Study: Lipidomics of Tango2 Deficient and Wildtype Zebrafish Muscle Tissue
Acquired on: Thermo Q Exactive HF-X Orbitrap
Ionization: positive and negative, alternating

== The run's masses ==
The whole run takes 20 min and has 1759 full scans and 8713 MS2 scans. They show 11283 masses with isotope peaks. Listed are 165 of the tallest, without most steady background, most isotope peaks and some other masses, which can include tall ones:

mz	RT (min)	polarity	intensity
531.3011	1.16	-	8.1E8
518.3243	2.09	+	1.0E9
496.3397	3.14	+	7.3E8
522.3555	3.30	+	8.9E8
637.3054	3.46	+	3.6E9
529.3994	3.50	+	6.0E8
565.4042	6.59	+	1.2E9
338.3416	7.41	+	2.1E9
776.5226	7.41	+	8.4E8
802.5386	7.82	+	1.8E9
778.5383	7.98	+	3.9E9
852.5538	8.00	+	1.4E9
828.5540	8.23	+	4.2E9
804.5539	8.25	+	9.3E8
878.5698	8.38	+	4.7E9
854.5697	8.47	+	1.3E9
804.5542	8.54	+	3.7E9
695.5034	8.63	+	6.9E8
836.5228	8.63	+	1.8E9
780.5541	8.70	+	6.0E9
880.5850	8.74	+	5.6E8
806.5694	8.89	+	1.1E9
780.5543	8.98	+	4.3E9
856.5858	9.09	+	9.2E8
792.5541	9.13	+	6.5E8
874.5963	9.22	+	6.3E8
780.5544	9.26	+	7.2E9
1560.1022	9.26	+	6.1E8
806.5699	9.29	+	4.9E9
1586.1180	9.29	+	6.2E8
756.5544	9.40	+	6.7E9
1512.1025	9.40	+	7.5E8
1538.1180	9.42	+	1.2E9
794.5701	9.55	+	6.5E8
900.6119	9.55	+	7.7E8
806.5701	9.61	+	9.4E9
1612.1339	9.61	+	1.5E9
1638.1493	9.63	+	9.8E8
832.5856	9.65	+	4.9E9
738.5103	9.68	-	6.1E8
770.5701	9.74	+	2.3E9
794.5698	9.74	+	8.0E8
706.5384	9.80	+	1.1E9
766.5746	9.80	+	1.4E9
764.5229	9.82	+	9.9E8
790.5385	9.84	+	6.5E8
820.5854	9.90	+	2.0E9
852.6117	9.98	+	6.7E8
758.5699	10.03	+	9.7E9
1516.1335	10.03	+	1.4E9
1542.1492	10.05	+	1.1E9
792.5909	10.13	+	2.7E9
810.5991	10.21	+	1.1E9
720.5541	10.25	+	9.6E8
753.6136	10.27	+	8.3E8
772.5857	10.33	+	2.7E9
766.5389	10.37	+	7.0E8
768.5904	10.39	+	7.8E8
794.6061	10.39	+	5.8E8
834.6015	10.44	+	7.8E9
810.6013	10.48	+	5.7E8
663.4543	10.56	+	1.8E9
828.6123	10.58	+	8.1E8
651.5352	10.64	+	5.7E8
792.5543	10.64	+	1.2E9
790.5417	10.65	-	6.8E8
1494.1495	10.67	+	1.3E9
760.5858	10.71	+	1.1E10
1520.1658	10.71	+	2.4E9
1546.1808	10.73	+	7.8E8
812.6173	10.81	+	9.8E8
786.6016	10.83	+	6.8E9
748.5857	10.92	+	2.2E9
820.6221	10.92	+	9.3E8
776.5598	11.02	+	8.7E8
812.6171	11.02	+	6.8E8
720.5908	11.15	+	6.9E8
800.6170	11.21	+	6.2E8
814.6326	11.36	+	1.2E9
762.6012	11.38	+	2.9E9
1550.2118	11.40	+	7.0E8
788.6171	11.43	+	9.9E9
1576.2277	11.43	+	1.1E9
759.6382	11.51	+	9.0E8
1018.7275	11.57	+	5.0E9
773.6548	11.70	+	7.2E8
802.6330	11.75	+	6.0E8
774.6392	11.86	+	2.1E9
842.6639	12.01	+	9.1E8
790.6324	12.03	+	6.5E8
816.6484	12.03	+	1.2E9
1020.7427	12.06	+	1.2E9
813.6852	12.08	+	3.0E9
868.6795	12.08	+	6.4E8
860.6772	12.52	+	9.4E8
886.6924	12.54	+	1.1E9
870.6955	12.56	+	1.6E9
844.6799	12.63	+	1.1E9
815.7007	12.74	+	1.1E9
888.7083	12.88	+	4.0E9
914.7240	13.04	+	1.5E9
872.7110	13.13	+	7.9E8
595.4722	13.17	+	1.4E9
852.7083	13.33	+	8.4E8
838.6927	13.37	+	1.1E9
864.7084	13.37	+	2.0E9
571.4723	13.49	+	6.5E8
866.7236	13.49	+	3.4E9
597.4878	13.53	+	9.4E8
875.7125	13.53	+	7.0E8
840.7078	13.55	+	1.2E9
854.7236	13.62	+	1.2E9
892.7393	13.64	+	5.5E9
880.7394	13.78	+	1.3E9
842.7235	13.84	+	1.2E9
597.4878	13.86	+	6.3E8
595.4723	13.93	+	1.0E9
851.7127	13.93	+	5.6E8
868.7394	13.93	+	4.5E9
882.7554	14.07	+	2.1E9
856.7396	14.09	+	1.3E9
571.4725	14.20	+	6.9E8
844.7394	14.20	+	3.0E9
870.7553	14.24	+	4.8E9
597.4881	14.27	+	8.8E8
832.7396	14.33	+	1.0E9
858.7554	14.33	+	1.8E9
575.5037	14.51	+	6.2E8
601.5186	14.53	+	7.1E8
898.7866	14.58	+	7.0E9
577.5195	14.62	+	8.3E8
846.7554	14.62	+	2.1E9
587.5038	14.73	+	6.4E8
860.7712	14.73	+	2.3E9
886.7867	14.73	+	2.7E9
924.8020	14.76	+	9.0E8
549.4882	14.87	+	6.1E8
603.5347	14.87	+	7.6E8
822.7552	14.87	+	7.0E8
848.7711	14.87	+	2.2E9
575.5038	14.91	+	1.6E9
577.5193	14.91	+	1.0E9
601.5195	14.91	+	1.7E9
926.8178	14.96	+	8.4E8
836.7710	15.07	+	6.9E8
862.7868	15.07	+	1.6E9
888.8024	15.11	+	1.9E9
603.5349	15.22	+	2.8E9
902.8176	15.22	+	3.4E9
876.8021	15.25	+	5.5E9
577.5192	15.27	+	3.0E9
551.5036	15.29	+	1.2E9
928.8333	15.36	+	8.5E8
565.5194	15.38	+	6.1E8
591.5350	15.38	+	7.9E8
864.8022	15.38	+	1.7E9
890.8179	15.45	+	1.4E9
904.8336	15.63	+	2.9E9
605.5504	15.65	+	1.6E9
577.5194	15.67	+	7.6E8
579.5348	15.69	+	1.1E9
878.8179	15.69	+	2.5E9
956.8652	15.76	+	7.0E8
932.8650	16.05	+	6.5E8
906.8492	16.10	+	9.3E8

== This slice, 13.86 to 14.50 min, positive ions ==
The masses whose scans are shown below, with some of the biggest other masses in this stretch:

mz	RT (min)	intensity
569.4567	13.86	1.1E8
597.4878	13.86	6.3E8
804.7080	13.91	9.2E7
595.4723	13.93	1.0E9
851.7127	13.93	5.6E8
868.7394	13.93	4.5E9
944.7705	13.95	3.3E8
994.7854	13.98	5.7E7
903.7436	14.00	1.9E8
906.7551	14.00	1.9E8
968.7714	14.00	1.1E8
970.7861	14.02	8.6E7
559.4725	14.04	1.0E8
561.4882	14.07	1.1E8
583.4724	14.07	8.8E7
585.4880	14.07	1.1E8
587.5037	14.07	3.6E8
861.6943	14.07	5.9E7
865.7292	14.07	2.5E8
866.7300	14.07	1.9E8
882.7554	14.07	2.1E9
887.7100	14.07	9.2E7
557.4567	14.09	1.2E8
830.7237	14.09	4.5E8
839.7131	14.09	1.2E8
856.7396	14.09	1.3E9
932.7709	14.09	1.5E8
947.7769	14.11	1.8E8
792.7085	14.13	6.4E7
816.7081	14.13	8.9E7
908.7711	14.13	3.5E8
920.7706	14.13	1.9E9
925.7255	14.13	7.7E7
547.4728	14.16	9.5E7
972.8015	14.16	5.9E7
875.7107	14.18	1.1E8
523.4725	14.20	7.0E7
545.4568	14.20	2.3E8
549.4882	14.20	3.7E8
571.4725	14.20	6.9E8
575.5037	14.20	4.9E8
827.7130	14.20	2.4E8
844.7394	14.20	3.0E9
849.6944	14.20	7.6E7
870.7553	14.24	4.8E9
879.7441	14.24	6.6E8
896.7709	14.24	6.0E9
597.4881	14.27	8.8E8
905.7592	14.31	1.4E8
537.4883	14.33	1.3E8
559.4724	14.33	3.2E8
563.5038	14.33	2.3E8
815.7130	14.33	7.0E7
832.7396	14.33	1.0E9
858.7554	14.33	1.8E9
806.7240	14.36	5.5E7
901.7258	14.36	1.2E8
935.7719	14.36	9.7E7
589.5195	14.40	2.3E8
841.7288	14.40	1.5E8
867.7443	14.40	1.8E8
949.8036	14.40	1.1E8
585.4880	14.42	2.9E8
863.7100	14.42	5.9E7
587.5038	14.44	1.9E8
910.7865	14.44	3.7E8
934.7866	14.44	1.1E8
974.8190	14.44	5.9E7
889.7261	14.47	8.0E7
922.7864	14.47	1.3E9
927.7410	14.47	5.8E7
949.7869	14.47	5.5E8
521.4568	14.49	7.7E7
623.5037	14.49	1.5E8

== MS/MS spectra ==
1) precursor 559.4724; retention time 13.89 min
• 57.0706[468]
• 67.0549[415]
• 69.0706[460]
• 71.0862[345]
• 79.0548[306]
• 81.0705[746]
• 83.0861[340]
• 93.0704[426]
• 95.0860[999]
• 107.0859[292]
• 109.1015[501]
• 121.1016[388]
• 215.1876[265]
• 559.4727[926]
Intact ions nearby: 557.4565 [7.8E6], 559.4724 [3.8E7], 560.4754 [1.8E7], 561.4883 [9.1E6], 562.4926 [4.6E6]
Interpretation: Tentative composition C36H63O4+. Confidence 0.82.
Peak formulas, by exact mass: 57.0706 C4H9+; 67.0549 C5H7+; 69.0706 C5H9+; 71.0862 C5H11+; 79.0548 C6H7+; 81.0705 C6H9+; 83.0861 C6H11+; 93.0704 C7H9+; 95.0860 C7H11+; 107.0859 C8H11+; 109.1015 C8H13+; 121.1016 C9H13+; 559.4727 C36H63O4+ precursor

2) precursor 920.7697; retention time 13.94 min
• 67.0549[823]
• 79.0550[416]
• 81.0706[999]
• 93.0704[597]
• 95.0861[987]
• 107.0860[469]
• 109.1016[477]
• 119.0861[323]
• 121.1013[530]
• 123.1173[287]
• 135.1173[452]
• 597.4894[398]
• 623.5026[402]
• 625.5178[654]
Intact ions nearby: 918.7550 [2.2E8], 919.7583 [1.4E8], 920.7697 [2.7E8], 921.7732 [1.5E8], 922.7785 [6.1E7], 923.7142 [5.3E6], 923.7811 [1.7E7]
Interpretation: triacylglycerol; TG 56:8; C59H98O6; [M+NH4]+.
Peak formulas, by exact mass: 67.0549 C5H7+; 79.0550 C6H7+; 81.0706 C6H9+; 93.0704 C7H9+; 95.0861 C7H11+; 107.0860 C8H11+; 109.1016 C8H13+; 119.0861 C9H11+; 121.1013 C9H13+; 123.1173 C9H15+; 135.1173 C10H15+; 597.4894 C39H65O4+

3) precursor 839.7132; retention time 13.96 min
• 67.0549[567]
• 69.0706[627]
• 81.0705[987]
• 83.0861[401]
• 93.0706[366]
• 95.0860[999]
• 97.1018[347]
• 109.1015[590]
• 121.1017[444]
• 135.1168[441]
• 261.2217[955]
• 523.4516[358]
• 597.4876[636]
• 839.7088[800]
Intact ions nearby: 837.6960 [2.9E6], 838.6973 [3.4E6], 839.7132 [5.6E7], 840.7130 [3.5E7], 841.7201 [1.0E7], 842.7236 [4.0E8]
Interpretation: By mass alone: 135.1168 C10H15+, 121.1017 C9H13+, 109.1015 C8H13+, 97.1018 C7H13+, 95.0860 C7H11+, 93.0706 C7H9+, 83.0861 C6H11+, 81.0705 C6H9+, 69.0706 C5H9+, 67.0549 C5H7+.

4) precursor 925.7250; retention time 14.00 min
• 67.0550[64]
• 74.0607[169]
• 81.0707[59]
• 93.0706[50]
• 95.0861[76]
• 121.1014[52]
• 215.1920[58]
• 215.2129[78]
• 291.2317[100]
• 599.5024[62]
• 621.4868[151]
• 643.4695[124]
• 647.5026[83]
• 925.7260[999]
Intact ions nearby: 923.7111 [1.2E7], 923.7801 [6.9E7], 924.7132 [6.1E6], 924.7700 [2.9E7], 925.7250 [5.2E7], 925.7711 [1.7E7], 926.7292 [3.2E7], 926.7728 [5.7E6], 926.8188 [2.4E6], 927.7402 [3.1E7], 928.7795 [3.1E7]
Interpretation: Appears at about the same time as scan 2, and together they fit one molecule, C59H98O6, as [M+NH4]+ there and [M+Na]+ here. The ion is then C59H98NaO6+.
Peak formulas, by exact mass: 67.0550 C5H7+; 81.0707 C6H9+; 93.0706 C7H9+; 95.0861 C7H11+; 121.1014 C9H13+; 291.2317 C17H32NaO2+; 599.5024 C37H68NaO4+; 621.4868 C39H66NaO4+; 647.5026 C41H68NaO4+; 925.7260 C59H98NaO6+ precursor

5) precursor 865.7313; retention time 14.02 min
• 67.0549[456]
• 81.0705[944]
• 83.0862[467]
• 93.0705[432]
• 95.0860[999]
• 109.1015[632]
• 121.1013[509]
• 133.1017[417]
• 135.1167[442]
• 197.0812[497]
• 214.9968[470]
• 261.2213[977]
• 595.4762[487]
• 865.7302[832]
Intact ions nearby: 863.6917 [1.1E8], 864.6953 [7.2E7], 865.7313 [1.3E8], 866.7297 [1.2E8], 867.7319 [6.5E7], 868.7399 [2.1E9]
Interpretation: Likely formula C56H96O6 ([M+H]+, ion C56H97O6+). Confidence 0.84. Likely class: Glycerolipids. A better scan would help confirm this.
Peak formulas, by exact mass: 67.0549 C5H7+; 81.0705 C6H9+; 83.0862 C6H11+; 93.0705 C7H9+; 95.0860 C7H11+; 109.1015 C8H13+; 121.1013 C9H13+; 133.1017 C10H13+; 135.1167 C10H15+; 197.0812 C10H13O4+; 261.2213 C18H29O+; 595.4762 C39H63O4+; 865.7302 C56H97O6+ precursor

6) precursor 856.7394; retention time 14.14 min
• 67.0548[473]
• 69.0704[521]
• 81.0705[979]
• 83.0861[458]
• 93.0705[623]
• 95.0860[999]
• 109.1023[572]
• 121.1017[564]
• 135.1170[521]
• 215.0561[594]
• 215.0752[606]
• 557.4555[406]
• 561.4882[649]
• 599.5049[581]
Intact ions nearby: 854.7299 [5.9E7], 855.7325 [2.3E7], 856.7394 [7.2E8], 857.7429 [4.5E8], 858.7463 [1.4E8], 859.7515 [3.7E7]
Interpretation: Composition C54H98NO6+; not identified further. Confidence 1.00. Likely class: Glycerolipids.
Peak formulas, by exact mass: 67.0548 C5H7+; 69.0704 C5H9+; 81.0705 C6H9+; 83.0861 C6H11+; 93.0705 C7H9+; 95.0860 C7H11+; 109.1023 C8H13+; 121.1017 C9H13+; 135.1170 C10H15+; 215.0561 C9H11O6+; 561.4882 C36H65O4+; 599.5049 C39H67O4+

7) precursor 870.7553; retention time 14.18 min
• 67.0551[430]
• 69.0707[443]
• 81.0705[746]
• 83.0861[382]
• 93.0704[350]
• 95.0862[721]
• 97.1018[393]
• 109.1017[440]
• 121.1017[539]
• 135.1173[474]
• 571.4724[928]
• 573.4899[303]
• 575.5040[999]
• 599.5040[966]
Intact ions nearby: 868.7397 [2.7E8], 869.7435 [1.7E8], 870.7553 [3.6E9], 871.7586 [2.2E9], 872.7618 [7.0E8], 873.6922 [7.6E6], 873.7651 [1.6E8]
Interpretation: Lipid: TG 52:5 (C55H96O6, [M+NH4]+).
Peak formulas, by exact mass: 67.0551 C5H7+; 69.0707 C5H9+; 81.0705 C6H9+; 83.0861 C6H11+; 93.0704 C7H9+; 95.0862 C7H11+; 97.1018 C7H13+; 109.1017 C8H13+; 121.1017 C9H13+; 135.1173 C10H15+; 571.4724 C37H63O4+; 573.4899 C37H65O4+; 575.5040 C37H67O4+; 599.5040 C39H67O4+

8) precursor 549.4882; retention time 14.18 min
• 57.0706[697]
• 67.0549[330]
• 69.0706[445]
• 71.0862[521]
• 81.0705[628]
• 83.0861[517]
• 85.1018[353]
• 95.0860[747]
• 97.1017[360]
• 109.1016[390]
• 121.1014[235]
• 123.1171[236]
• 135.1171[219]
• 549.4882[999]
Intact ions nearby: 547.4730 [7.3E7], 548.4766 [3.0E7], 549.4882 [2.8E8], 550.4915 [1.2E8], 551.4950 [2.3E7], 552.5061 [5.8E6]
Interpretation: Composition C35H65O4+; not identified further. Confidence 1.00. Likely class: Glycerolipids.
Peak formulas, by exact mass: 57.0706 C4H9+; 67.0549 C5H7+; 69.0706 C5H9+; 71.0862 C5H11+; 81.0705 C6H9+; 83.0861 C6H11+; 85.1018 C6H13+; 95.0860 C7H11+; 97.1017 C7H13+; 109.1016 C8H13+; 121.1014 C9H13+; 123.1171 C9H15+; 135.1171 C10H15+; 549.4882 C35H65O4+ precursor

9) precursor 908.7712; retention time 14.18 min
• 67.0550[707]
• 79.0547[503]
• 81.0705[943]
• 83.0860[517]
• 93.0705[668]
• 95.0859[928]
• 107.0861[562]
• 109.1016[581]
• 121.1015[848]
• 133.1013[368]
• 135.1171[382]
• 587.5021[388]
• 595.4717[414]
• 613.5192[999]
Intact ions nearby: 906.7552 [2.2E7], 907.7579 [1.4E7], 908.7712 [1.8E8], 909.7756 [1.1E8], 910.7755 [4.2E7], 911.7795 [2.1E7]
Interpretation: Level 3: TG 55:7 | C58H98O6 | [M+NH4]+.
Peak formulas, by exact mass: 67.0550 C5H7+; 79.0547 C6H7+; 81.0705 C6H9+; 83.0860 C6H11+; 93.0705 C7H9+; 95.0859 C7H11+; 107.0861 C8H11+; 109.1016 C8H13+; 121.1015 C9H13+; 133.1013 C10H13+; 135.1171 C10H15+; 613.5192 C40H69O4+

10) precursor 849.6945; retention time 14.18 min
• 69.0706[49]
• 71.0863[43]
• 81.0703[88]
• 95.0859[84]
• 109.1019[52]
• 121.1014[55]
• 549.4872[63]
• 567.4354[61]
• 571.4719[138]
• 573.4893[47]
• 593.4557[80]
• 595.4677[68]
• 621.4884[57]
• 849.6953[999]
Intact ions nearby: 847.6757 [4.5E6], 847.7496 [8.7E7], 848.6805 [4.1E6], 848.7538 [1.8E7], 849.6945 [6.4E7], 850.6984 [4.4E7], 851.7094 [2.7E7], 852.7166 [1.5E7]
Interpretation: Tentative composition C53H94NaO6+.
Peak formulas, by exact mass: 69.0706 C5H9+; 71.0863 C5H11+; 81.0703 C6H9+; 95.0859 C7H11+; 109.1019 C8H13+; 121.1014 C9H13+; 549.4872 C33H66NaO4+; 571.4719 C35H64NaO4+; 593.4557 C37H62NaO4+; 621.4884 C39H66NaO4+; 849.6953 C53H94NaO6+ precursor

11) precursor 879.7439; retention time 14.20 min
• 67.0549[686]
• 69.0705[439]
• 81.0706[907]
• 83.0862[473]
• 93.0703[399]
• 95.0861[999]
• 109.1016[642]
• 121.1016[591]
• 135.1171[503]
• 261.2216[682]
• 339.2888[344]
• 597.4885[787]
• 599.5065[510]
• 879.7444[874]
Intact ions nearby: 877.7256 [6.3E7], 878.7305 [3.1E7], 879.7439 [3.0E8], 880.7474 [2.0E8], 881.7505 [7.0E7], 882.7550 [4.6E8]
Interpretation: Likely formula C57H98O6 ([M+H]+, ion C57H99O6+). Confidence 1.00. Likely class: Glycerolipids.
Peak formulas, by exact mass: 67.0549 C5H7+; 69.0705 C5H9+; 81.0706 C6H9+; 83.0862 C6H11+; 93.0703 C7H9+; 95.0861 C7H11+; 109.1016 C8H13+; 121.1016 C9H13+; 135.1171 C10H15+; 261.2216 C18H29O+; 597.4885 C39H65O4+; 599.5065 C39H67O4+; 879.7444 C57H99O6+ precursor

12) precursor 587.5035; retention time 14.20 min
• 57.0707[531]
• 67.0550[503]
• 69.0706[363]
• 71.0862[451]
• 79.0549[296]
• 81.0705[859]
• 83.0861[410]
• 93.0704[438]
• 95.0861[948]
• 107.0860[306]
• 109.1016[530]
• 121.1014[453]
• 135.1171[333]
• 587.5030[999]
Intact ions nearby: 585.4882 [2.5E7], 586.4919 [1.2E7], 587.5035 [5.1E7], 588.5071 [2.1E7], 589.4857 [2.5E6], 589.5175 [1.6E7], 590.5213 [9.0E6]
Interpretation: Composition C38H67O4+; not identified further. Confidence 0.97. Likely class: Glycerolipids.
Peak formulas, by exact mass: 57.0707 C4H9+; 67.0550 C5H7+; 69.0706 C5H9+; 71.0862 C5H11+; 79.0549 C6H7+; 81.0705 C6H9+; 83.0861 C6H11+; 93.0704 C7H9+; 95.0861 C7H11+; 107.0860 C8H11+; 109.1016 C8H13+; 121.1014 C9H13+; 135.1171 C10H15+; 587.5030 C38H67O4+ precursor

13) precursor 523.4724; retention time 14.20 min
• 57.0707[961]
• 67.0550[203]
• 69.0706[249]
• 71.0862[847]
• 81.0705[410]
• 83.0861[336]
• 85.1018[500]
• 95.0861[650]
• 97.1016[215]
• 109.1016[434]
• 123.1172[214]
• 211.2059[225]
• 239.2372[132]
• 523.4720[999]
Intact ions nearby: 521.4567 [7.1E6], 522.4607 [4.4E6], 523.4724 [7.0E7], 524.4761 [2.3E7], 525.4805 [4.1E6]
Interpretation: Composition C33H63O4+; not identified further. Confidence 1.00. Likely class: Glycerolipids.
Peak formulas, by exact mass: 57.0707 C4H9+; 67.0550 C5H7+; 69.0706 C5H9+; 71.0862 C5H11+; 81.0705 C6H9+; 83.0861 C6H11+; 85.1018 C6H13+; 95.0861 C7H11+; 97.1016 C7H13+; 109.1016 C8H13+; 123.1172 C9H15+; 211.2059 C14H27O+; 239.2372 C16H31O+; 523.4720 C33H63O4+ precursor

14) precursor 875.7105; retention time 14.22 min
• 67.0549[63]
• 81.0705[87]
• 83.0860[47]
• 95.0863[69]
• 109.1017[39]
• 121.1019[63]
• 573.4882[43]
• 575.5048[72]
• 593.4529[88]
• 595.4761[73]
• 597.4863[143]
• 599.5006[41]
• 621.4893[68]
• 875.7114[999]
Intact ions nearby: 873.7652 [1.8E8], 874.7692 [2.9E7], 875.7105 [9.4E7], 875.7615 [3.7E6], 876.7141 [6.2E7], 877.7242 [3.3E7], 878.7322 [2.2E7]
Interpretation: Likely formula C55H96O6 ([M+Na]+, ion C55H96NaO6+). Confidence 0.96. Likely class: Glycerolipids.
Peak formulas, by exact mass: 67.0549 C5H7+; 81.0705 C6H9+; 83.0860 C6H11+; 95.0863 C7H11+; 109.1017 C8H13+; 121.1019 C9H13+; 595.4761 C39H63O4+; 597.4863 C37H66NaO4+; 875.7114 C55H96NaO6+ precursor

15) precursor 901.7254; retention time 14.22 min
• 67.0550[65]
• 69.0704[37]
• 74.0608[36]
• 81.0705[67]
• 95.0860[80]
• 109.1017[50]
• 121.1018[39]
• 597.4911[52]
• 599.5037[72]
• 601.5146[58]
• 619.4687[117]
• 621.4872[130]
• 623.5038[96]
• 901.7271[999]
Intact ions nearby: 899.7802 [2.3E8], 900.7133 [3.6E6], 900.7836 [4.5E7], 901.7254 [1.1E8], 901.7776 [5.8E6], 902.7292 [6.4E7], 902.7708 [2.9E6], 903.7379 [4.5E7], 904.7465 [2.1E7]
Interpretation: Tentative composition C57H98NaO6+.
Peak formulas, by exact mass: 67.0550 C5H7+; 69.0704 C5H9+; 81.0705 C6H9+; 95.0860 C7H11+; 109.1017 C8H13+; 121.1018 C9H13+; 597.4911 C39H65O4+; 621.4872 C39H66NaO4+; 901.7271 C57H98NaO6+ precursor

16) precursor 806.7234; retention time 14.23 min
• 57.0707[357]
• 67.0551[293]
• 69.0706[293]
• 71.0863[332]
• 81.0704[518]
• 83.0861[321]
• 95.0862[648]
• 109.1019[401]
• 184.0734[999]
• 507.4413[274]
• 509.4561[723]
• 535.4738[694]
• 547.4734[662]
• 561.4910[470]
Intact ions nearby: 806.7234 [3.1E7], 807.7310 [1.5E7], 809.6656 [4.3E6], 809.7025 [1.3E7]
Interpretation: The ion is best explained as C50H96NO6+.
Peak formulas, by exact mass: 57.0707 C4H9+; 67.0551 C5H7+; 69.0706 C5H9+; 71.0863 C5H11+; 81.0704 C6H9+; 83.0861 C6H11+; 95.0862 C7H11+; 109.1019 C8H13+; 507.4413 C32H59O4+; 535.4738 C34H63O4+; 547.4734 C35H63O4+; 561.4910 C36H65O4+

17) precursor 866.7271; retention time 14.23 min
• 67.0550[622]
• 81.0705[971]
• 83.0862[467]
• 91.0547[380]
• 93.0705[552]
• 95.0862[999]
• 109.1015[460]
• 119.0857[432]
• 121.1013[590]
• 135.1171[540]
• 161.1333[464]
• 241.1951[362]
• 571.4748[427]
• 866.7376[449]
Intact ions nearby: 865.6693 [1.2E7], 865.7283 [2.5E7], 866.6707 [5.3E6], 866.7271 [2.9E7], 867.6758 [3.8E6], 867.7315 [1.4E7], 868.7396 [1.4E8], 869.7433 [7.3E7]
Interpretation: Likely formula C55H92O6 ([M+NH4]+, ion C55H96NO6+). Confidence 0.93. Likely class: Glycerolipids.
Peak formulas, by exact mass: 67.0550 C5H7+; 81.0705 C6H9+; 83.0862 C6H11+; 91.0547 C7H7+; 93.0705 C7H9+; 95.0862 C7H11+; 109.1015 C8H13+; 119.0857 C9H11+; 121.1013 C9H13+; 135.1171 C10H15+; 161.1333 C12H17+; 241.1951 C18H25+; 571.4748 C37H63O4+

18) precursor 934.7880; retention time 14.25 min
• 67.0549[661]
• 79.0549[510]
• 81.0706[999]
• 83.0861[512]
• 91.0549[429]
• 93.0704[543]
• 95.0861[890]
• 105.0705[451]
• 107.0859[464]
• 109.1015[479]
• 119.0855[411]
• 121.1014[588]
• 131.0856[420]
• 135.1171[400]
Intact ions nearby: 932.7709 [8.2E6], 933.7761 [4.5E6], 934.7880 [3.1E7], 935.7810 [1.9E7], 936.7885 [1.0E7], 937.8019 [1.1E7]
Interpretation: Level 3: TG 57:8 | C60H100O6 | [M+NH4]+.
Peak formulas, by exact mass: 67.0549 C5H7+; 79.0549 C6H7+; 81.0706 C6H9+; 83.0861 C6H11+; 91.0549 C7H7+; 93.0704 C7H9+; 95.0861 C7H11+; 105.0705 C8H9+; 107.0859 C8H11+; 109.1015 C8H13+; 119.0855 C9H11+; 121.1014 C9H13+; 131.0856 C10H11+; 135.1171 C10H15+

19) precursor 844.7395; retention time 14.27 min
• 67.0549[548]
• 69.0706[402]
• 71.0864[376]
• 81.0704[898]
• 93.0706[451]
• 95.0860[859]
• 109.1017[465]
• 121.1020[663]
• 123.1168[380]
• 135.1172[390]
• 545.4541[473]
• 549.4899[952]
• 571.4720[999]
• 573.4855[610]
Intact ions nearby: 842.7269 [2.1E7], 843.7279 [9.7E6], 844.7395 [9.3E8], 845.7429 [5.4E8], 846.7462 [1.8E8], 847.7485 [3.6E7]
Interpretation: Appears at about the same time as scan 10, and the two masses fit one molecule, C53H94O6, as [M+Na]+ there and [M+NH4]+ here. So this ion is probably C53H98NO6+.
Peak formulas, by exact mass: 67.0549 C5H7+; 69.0706 C5H9+; 71.0864 C5H11+; 81.0704 C6H9+; 93.0706 C7H9+; 95.0860 C7H11+; 109.1017 C8H13+; 121.1020 C9H13+; 123.1168 C9H15+; 135.1172 C10H15+; 549.4899 C35H65O4+; 571.4720 C37H63O4+

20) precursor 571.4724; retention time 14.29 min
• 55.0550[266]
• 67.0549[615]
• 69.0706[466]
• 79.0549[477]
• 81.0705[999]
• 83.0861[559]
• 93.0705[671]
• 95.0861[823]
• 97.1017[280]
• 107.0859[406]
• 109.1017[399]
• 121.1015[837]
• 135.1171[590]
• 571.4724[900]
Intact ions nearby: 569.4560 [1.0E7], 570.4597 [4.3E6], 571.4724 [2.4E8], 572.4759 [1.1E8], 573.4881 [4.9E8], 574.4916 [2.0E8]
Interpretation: Appears at about the same time as scan 7, whose fragments include this mass, so it may be a piece broken off in the ion source. Without that clue: Composition C37H63O4+; not identified further. Confidence 0.93. Likely class: Glycerolipids.
Peak formulas, by exact mass: 55.0550 C4H7+; 67.0549 C5H7+; 69.0706 C5H9+; 79.0549 C6H7+; 81.0705 C6H9+; 83.0861 C6H11+; 93.0705 C7H9+; 95.0861 C7H11+; 97.1017 C7H13+; 107.0859 C8H11+; 109.1017 C8H13+; 121.1015 C9H13+; 135.1171 C10H15+; 571.4724 C37H63O4+ precursor

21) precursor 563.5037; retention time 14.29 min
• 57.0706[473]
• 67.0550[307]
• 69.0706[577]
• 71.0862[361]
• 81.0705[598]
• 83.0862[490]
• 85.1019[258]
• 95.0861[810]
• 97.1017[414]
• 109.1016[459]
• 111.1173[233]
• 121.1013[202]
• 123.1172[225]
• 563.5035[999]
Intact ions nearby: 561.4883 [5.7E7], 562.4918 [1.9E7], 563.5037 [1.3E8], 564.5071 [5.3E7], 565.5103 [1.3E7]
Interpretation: Composition C36H67O4+; not identified further. Confidence 0.99. Likely class: Glycerolipids.
Peak formulas, by exact mass: 57.0706 C4H9+; 67.0550 C5H7+; 69.0706 C5H9+; 71.0862 C5H11+; 81.0705 C6H9+; 83.0862 C6H11+; 85.1019 C6H13+; 95.0861 C7H11+; 97.1017 C7H13+; 109.1016 C8H13+; 111.1173 C8H15+; 121.1013 C9H13+; 123.1172 C9H15+; 563.5035 C36H67O4+ precursor

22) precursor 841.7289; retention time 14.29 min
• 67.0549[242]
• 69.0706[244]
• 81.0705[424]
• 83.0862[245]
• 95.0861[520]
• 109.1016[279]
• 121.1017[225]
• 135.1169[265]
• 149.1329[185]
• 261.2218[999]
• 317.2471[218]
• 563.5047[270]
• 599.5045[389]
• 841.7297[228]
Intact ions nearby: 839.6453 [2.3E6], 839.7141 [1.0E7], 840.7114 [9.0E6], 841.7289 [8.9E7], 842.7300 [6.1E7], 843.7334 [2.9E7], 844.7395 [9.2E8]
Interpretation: Tentative composition C54H97O6+.
Peak formulas, by exact mass: 67.0549 C5H7+; 69.0706 C5H9+; 81.0705 C6H9+; 83.0862 C6H11+; 95.0861 C7H11+; 109.1016 C8H13+; 121.1017 C9H13+; 135.1169 C10H15+; 149.1329 C11H17+; 261.2218 C18H29O+; 563.5047 C36H67O4+; 599.5045 C39H67O4+; 841.7297 C54H97O6+ precursor

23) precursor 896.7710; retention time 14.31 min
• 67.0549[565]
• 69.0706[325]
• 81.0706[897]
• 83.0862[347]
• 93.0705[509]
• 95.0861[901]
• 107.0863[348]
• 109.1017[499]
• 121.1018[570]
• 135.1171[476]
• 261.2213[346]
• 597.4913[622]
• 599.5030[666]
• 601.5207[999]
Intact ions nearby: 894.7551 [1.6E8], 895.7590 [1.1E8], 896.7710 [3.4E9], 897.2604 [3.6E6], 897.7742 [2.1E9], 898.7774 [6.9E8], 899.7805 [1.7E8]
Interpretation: Elutes with scan 11, and the two masses fit one molecule, C57H98O6, as [M+H]+ there and [M+NH4]+ here. Level 3: TG 54:6 | C57H98O6 | [M+NH4]+.
Peak formulas, by exact mass: 67.0549 C5H7+; 69.0706 C5H9+; 81.0706 C6H9+; 83.0862 C6H11+; 93.0705 C7H9+; 95.0861 C7H11+; 107.0863 C8H11+; 109.1017 C8H13+; 121.1018 C9H13+; 135.1171 C10H15+; 261.2213 C18H29O+; 597.4913 C39H65O4+; 601.5207 C39H69O4+

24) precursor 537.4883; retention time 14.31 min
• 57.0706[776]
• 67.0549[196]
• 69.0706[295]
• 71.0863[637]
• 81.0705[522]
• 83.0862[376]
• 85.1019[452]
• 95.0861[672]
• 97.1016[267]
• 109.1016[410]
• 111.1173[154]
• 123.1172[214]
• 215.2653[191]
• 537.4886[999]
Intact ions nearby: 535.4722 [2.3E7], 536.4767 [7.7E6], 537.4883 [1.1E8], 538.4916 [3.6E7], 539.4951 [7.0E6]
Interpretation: Composition C34H65O4+; not identified further. Confidence 1.00. Likely class: Glycerolipids.
Peak formulas, by exact mass: 57.0706 C4H9+; 67.0549 C5H7+; 69.0706 C5H9+; 71.0863 C5H11+; 81.0705 C6H9+; 83.0862 C6H11+; 85.1019 C6H13+; 95.0861 C7H11+; 97.1016 C7H13+; 109.1016 C8H13+; 111.1173 C8H15+; 123.1172 C9H15+; 537.4886 C34H65O4+ precursor

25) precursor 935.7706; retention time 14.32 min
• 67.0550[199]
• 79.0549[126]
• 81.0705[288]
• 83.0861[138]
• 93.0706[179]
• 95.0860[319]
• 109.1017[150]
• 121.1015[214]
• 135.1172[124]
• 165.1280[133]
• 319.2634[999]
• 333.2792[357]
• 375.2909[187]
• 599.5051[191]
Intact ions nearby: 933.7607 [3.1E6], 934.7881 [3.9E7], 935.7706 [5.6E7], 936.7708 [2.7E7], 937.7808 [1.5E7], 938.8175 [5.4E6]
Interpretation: By mass alone: 165.1280 C11H17O+, 135.1172 C10H15+, 121.1015 C9H13+, 109.1017 C8H13+, 95.0860 C7H11+, 93.0706 C7H9+, 83.0861 C6H11+, 81.0705 C6H9+, 79.0549 C6H7+, 67.0550 C5H7+.

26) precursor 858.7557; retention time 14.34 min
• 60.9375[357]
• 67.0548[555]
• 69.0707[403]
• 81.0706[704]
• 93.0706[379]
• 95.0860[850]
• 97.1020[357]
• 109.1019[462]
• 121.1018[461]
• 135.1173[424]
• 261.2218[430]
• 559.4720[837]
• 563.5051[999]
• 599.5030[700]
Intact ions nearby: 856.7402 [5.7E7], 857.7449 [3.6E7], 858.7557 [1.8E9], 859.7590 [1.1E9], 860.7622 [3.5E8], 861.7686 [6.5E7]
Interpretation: Comes out with scan 22, and the two masses fit one molecule, C54H96O6, as [M+H]+ there and [M+NH4]+ here. Level 3: TG 51:4 | C54H96O6 | [M+NH4]+.
Peak formulas, by exact mass: 67.0548 C5H7+; 69.0707 C5H9+; 81.0706 C6H9+; 93.0706 C7H9+; 95.0860 C7H11+; 97.1020 C7H13+; 109.1019 C8H13+; 121.1018 C9H13+; 135.1173 C10H15+; 261.2218 C18H29O+; 559.4720 C36H63O4+; 563.5051 C36H67O4+

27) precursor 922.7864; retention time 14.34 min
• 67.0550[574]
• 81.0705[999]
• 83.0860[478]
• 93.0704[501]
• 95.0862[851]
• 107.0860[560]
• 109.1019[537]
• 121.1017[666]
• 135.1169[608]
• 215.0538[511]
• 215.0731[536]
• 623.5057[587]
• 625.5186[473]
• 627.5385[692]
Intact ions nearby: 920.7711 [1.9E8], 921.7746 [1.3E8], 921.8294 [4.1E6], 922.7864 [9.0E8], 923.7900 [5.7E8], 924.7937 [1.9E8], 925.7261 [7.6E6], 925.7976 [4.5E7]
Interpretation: Composition C59H104NO6+; not identified further. Confidence 0.99. Likely class: Glycerolipids.
Peak formulas, by exact mass: 67.0550 C5H7+; 81.0705 C6H9+; 83.0860 C6H11+; 93.0704 C7H9+; 95.0862 C7H11+; 107.0860 C8H11+; 109.1019 C8H13+; 121.1017 C9H13+; 135.1169 C10H15+; 215.0731 C16H9N+•; 623.5057 C41H67O4+; 627.5385 C41H71O4+

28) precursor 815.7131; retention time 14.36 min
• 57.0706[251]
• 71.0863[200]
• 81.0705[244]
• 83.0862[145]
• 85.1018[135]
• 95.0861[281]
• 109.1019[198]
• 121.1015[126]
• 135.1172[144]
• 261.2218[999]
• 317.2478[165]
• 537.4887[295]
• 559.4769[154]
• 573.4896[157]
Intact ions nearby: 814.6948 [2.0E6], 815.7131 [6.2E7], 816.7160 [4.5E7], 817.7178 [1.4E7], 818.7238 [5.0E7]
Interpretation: Tentative composition C52H95O6+.
Peak formulas, by exact mass: 57.0706 C4H9+; 71.0863 C5H11+; 81.0705 C6H9+; 83.0862 C6H11+; 85.1018 C6H13+; 95.0861 C7H11+; 109.1019 C8H13+; 121.1015 C9H13+; 135.1172 C10H15+; 261.2218 C18H29O+; 317.2478 C21H33O2+; 537.4887 C34H65O4+; 573.4896 C37H65O4+

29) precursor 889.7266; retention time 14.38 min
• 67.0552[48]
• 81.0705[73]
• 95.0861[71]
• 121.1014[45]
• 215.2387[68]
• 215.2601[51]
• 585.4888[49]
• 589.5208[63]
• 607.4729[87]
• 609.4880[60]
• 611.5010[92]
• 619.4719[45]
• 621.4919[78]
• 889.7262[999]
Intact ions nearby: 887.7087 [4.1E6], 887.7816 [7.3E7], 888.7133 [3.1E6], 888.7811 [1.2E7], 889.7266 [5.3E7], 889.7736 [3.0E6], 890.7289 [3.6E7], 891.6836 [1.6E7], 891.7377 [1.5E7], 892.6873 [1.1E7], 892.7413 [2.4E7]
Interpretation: Tentative composition C56H98NaO6+.
Peak formulas, by exact mass: 67.0552 C5H7+; 81.0705 C6H9+; 95.0861 C7H11+; 121.1014 C9H13+; 215.2387 C14H31O+; 611.5010 C38H68NaO4+; 619.4719 C39H64NaO4+; 621.4919 C41H65O4+; 889.7262 C56H98NaO6+ precursor

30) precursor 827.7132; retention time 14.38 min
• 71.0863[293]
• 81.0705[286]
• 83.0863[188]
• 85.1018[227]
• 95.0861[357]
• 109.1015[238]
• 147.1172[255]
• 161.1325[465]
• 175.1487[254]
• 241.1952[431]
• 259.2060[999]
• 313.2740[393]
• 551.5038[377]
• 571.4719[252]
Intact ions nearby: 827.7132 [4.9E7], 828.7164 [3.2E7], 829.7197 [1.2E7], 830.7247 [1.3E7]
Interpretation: Comes out with scan 19, and together they fit one molecule, C53H94O6, as [M+NH4]+ there and [M+H]+ here. That would make the ion C53H95O6+.
Peak formulas, by exact mass: 71.0863 C5H11+; 81.0705 C6H9+; 83.0863 C6H11+; 85.1018 C6H13+; 95.0861 C7H11+; 109.1015 C8H13+; 147.1172 C11H15+; 161.1325 C12H17+; 175.1487 C13H19+; 241.1952 C18H25+; 259.2060 C18H27O+; 313.2740 C19H37O3+; 551.5038 C35H67O4+

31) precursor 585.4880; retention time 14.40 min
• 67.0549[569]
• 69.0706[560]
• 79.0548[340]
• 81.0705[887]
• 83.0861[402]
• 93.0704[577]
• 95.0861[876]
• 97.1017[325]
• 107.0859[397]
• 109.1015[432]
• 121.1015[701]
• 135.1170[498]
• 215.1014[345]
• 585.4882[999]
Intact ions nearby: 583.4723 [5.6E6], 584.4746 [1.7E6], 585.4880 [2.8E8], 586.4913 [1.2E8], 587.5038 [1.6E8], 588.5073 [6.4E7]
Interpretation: Composition C38H65O4+; not identified further. Confidence 0.98. Likely class: Glycerolipids.
Peak formulas, by exact mass: 67.0549 C5H7+; 69.0706 C5H9+; 79.0548 C6H7+; 81.0705 C6H9+; 83.0861 C6H11+; 93.0704 C7H9+; 95.0861 C7H11+; 97.1017 C7H13+; 107.0859 C8H11+; 109.1015 C8H13+; 121.1015 C9H13+; 135.1170 C10H15+; 585.4882 C38H65O4+ precursor

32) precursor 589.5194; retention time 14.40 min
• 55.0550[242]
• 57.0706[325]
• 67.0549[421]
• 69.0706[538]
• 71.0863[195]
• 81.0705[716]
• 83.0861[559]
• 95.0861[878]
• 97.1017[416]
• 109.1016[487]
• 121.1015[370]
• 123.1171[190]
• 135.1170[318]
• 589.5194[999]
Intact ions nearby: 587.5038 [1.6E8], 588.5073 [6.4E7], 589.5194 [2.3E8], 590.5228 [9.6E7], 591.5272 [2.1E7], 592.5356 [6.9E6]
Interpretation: Composition C38H69O4+; not identified further. Confidence 0.99. Likely class: Glycerolipids.
Peak formulas, by exact mass: 55.0550 C4H7+; 57.0706 C4H9+; 67.0549 C5H7+; 69.0706 C5H9+; 71.0863 C5H11+; 81.0705 C6H9+; 83.0861 C6H11+; 95.0861 C7H11+; 97.1017 C7H13+; 109.1016 C8H13+; 121.1015 C9H13+; 123.1171 C9H15+; 135.1170 C10H15+; 589.5194 C38H69O4+ precursor

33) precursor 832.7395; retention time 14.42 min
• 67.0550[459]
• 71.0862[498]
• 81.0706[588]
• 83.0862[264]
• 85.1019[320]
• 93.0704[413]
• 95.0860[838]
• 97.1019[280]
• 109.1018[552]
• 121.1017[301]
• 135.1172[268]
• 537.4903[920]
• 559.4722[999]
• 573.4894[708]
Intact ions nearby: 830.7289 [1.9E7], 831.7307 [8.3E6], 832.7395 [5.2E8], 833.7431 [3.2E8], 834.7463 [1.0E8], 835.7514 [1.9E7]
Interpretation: Level 3: TG 49:3 | C52H94O6 | [M+NH4]+.
Peak formulas, by exact mass: 67.0550 C5H7+; 71.0862 C5H11+; 81.0706 C6H9+; 83.0862 C6H11+; 85.1019 C6H13+; 93.0704 C7H9+; 95.0860 C7H11+; 97.1019 C7H13+; 109.1018 C8H13+; 121.1017 C9H13+; 135.1172 C10H15+; 537.4903 C34H65O4+; 559.4722 C36H63O4+; 573.4894 C37H65O4+

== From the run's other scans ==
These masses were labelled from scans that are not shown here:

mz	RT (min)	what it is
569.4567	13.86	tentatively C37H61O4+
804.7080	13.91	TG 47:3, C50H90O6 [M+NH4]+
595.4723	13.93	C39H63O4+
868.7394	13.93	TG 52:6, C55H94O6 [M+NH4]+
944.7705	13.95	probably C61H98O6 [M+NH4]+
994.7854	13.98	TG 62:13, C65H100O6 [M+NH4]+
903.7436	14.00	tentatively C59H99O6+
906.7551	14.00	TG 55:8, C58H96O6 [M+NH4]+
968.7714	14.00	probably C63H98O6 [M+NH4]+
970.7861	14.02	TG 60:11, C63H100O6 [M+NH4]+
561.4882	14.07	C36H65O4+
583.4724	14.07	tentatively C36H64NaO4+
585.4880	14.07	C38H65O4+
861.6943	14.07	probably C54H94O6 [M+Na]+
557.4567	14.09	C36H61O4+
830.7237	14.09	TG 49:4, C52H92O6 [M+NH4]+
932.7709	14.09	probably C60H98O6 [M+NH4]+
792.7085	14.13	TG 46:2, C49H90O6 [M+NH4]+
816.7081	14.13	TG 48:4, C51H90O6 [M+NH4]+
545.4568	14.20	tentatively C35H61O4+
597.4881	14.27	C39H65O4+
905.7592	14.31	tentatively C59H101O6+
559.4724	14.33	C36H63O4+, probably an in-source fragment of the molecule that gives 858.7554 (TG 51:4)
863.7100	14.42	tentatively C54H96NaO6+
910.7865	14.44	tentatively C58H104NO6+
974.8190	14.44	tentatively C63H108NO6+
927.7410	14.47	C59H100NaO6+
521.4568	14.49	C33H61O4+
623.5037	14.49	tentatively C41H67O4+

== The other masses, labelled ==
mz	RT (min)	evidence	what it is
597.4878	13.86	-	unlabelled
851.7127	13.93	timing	probably [M+H]+ of the molecule that gives 868.7394 (TG 52:6)
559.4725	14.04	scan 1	tentatively C36H63O4+
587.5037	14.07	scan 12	C38H67O4+
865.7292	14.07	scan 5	probably C56H96O6 [M+H]+
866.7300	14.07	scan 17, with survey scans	probably an isotope peak of 865.7292, and not the ion that its scan alone suggests
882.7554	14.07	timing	probably [M+NH4]+ of the molecule that gives 865.7292 (C56H96O6)
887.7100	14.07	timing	probably [M+Na]+ of the molecule that gives 865.7292 (C56H96O6)
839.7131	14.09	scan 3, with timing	probably [M+H]+ of the molecule that gives 861.6943 (C54H94O6)
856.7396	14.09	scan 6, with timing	probably [M+NH4]+ of the molecule that gives 861.6943 (C54H94O6)
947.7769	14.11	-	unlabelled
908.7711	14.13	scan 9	TG 55:7, C58H98O6 [M+NH4]+
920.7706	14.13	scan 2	TG 56:8, C59H98O6 [M+NH4]+
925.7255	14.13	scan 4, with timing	probably [M+Na]+ of the molecule that gives 920.7706 (TG 56:8)
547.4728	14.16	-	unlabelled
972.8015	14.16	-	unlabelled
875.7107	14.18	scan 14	probably C55H96O6 [M+Na]+
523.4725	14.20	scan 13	C33H63O4+
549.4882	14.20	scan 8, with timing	C35H65O4+, probably an in-source fragment of the molecule that gives 844.7394 (C53H94O6)
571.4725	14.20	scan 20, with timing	C37H63O4+, probably an in-source fragment of the molecule that gives 870.7553 (TG 52:5)
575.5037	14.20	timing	probably an in-source fragment of the molecule that gives 870.7553 (TG 52:5)
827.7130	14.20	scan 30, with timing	probably [M+H]+ of the molecule that gives 844.7394 (C53H94O6)
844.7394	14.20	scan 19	probably C53H94O6 [M+NH4]+
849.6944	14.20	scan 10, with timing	probably [M+Na]+ of the molecule that gives 844.7394 (C53H94O6)
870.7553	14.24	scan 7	TG 52:5, C55H96O6 [M+NH4]+
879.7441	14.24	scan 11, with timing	probably [M+H]+ of the molecule that gives 896.7709 (TG 54:6)
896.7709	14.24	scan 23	TG 54:6, C57H98O6 [M+NH4]+
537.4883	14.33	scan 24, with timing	C34H65O4+, probably an in-source fragment of the molecule that gives 832.7396 (TG 49:3)
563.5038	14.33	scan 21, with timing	C36H67O4+, probably an in-source fragment of the molecule that gives 858.7554 (TG 51:4)
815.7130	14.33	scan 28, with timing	probably [M+H]+ of the molecule that gives 832.7396 (TG 49:3)
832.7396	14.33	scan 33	TG 49:3, C52H94O6 [M+NH4]+
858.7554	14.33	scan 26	TG 51:4, C54H96O6 [M+NH4]+
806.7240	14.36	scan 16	C50H96NO6+
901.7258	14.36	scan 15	tentatively C57H98NaO6+
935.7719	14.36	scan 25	unlabelled
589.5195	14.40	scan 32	C38H69O4+
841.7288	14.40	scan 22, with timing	probably [M+H]+ of the molecule that gives 858.7554 (TG 51:4)
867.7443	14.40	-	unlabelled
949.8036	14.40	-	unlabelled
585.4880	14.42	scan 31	C38H65O4+
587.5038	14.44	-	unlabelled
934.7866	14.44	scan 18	TG 57:8, C60H100O6 [M+NH4]+
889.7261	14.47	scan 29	tentatively C56H98NaO6+
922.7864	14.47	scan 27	C59H104NO6+
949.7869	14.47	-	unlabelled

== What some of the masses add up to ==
- At 13.93 min, 2 masses probably come from one molecule, TG 52:6 (C55H94O6): 868.7394 [M+NH4]+ and 851.7127 [M+H]+.
- At 14.07 min, 3 masses probably come from one molecule, C56H96O6: 865.7292 [M+H]+, 887.7100 [M+Na]+ and 882.7554 [M+NH4]+.
- At 14.07 min, 3 masses probably come from one molecule, C54H94O6: 861.6943 [M+Na]+, 839.7131 [M+H]+ and 856.7396 [M+NH4]+.
- At 14.13 min, 2 masses probably come from one molecule, TG 56:8 (C59H98O6): 920.7706 [M+NH4]+ and 925.7255 [M+Na]+.
- At 14.20 min, 4 masses probably come from one molecule, C53H94O6: 844.7394 [M+NH4]+, 827.7130 [M+H]+, 849.6944 [M+Na]+ and 549.4882 fragment.
- At 14.24 min, 2 masses probably come from one molecule, TG 54:6 (C57H98O6): 896.7709 [M+NH4]+ and 879.7441 [M+H]+.
- At 14.24 min, 3 masses probably come from one molecule, TG 52:5 (C55H96O6): 870.7553 [M+NH4]+, 571.4725 fragment and 575.5037 fragment.
- At 14.33 min, 4 masses probably come from one molecule, TG 51:4 (C54H96O6): 858.7554 [M+NH4]+, 841.7288 [M+H]+, 559.4724 fragment and 563.5038 fragment.
- At 14.33 min, 3 masses probably come from one molecule, TG 49:3 (C52H94O6): 832.7396 [M+NH4]+, 815.7130 [M+H]+ and 537.4883 fragment.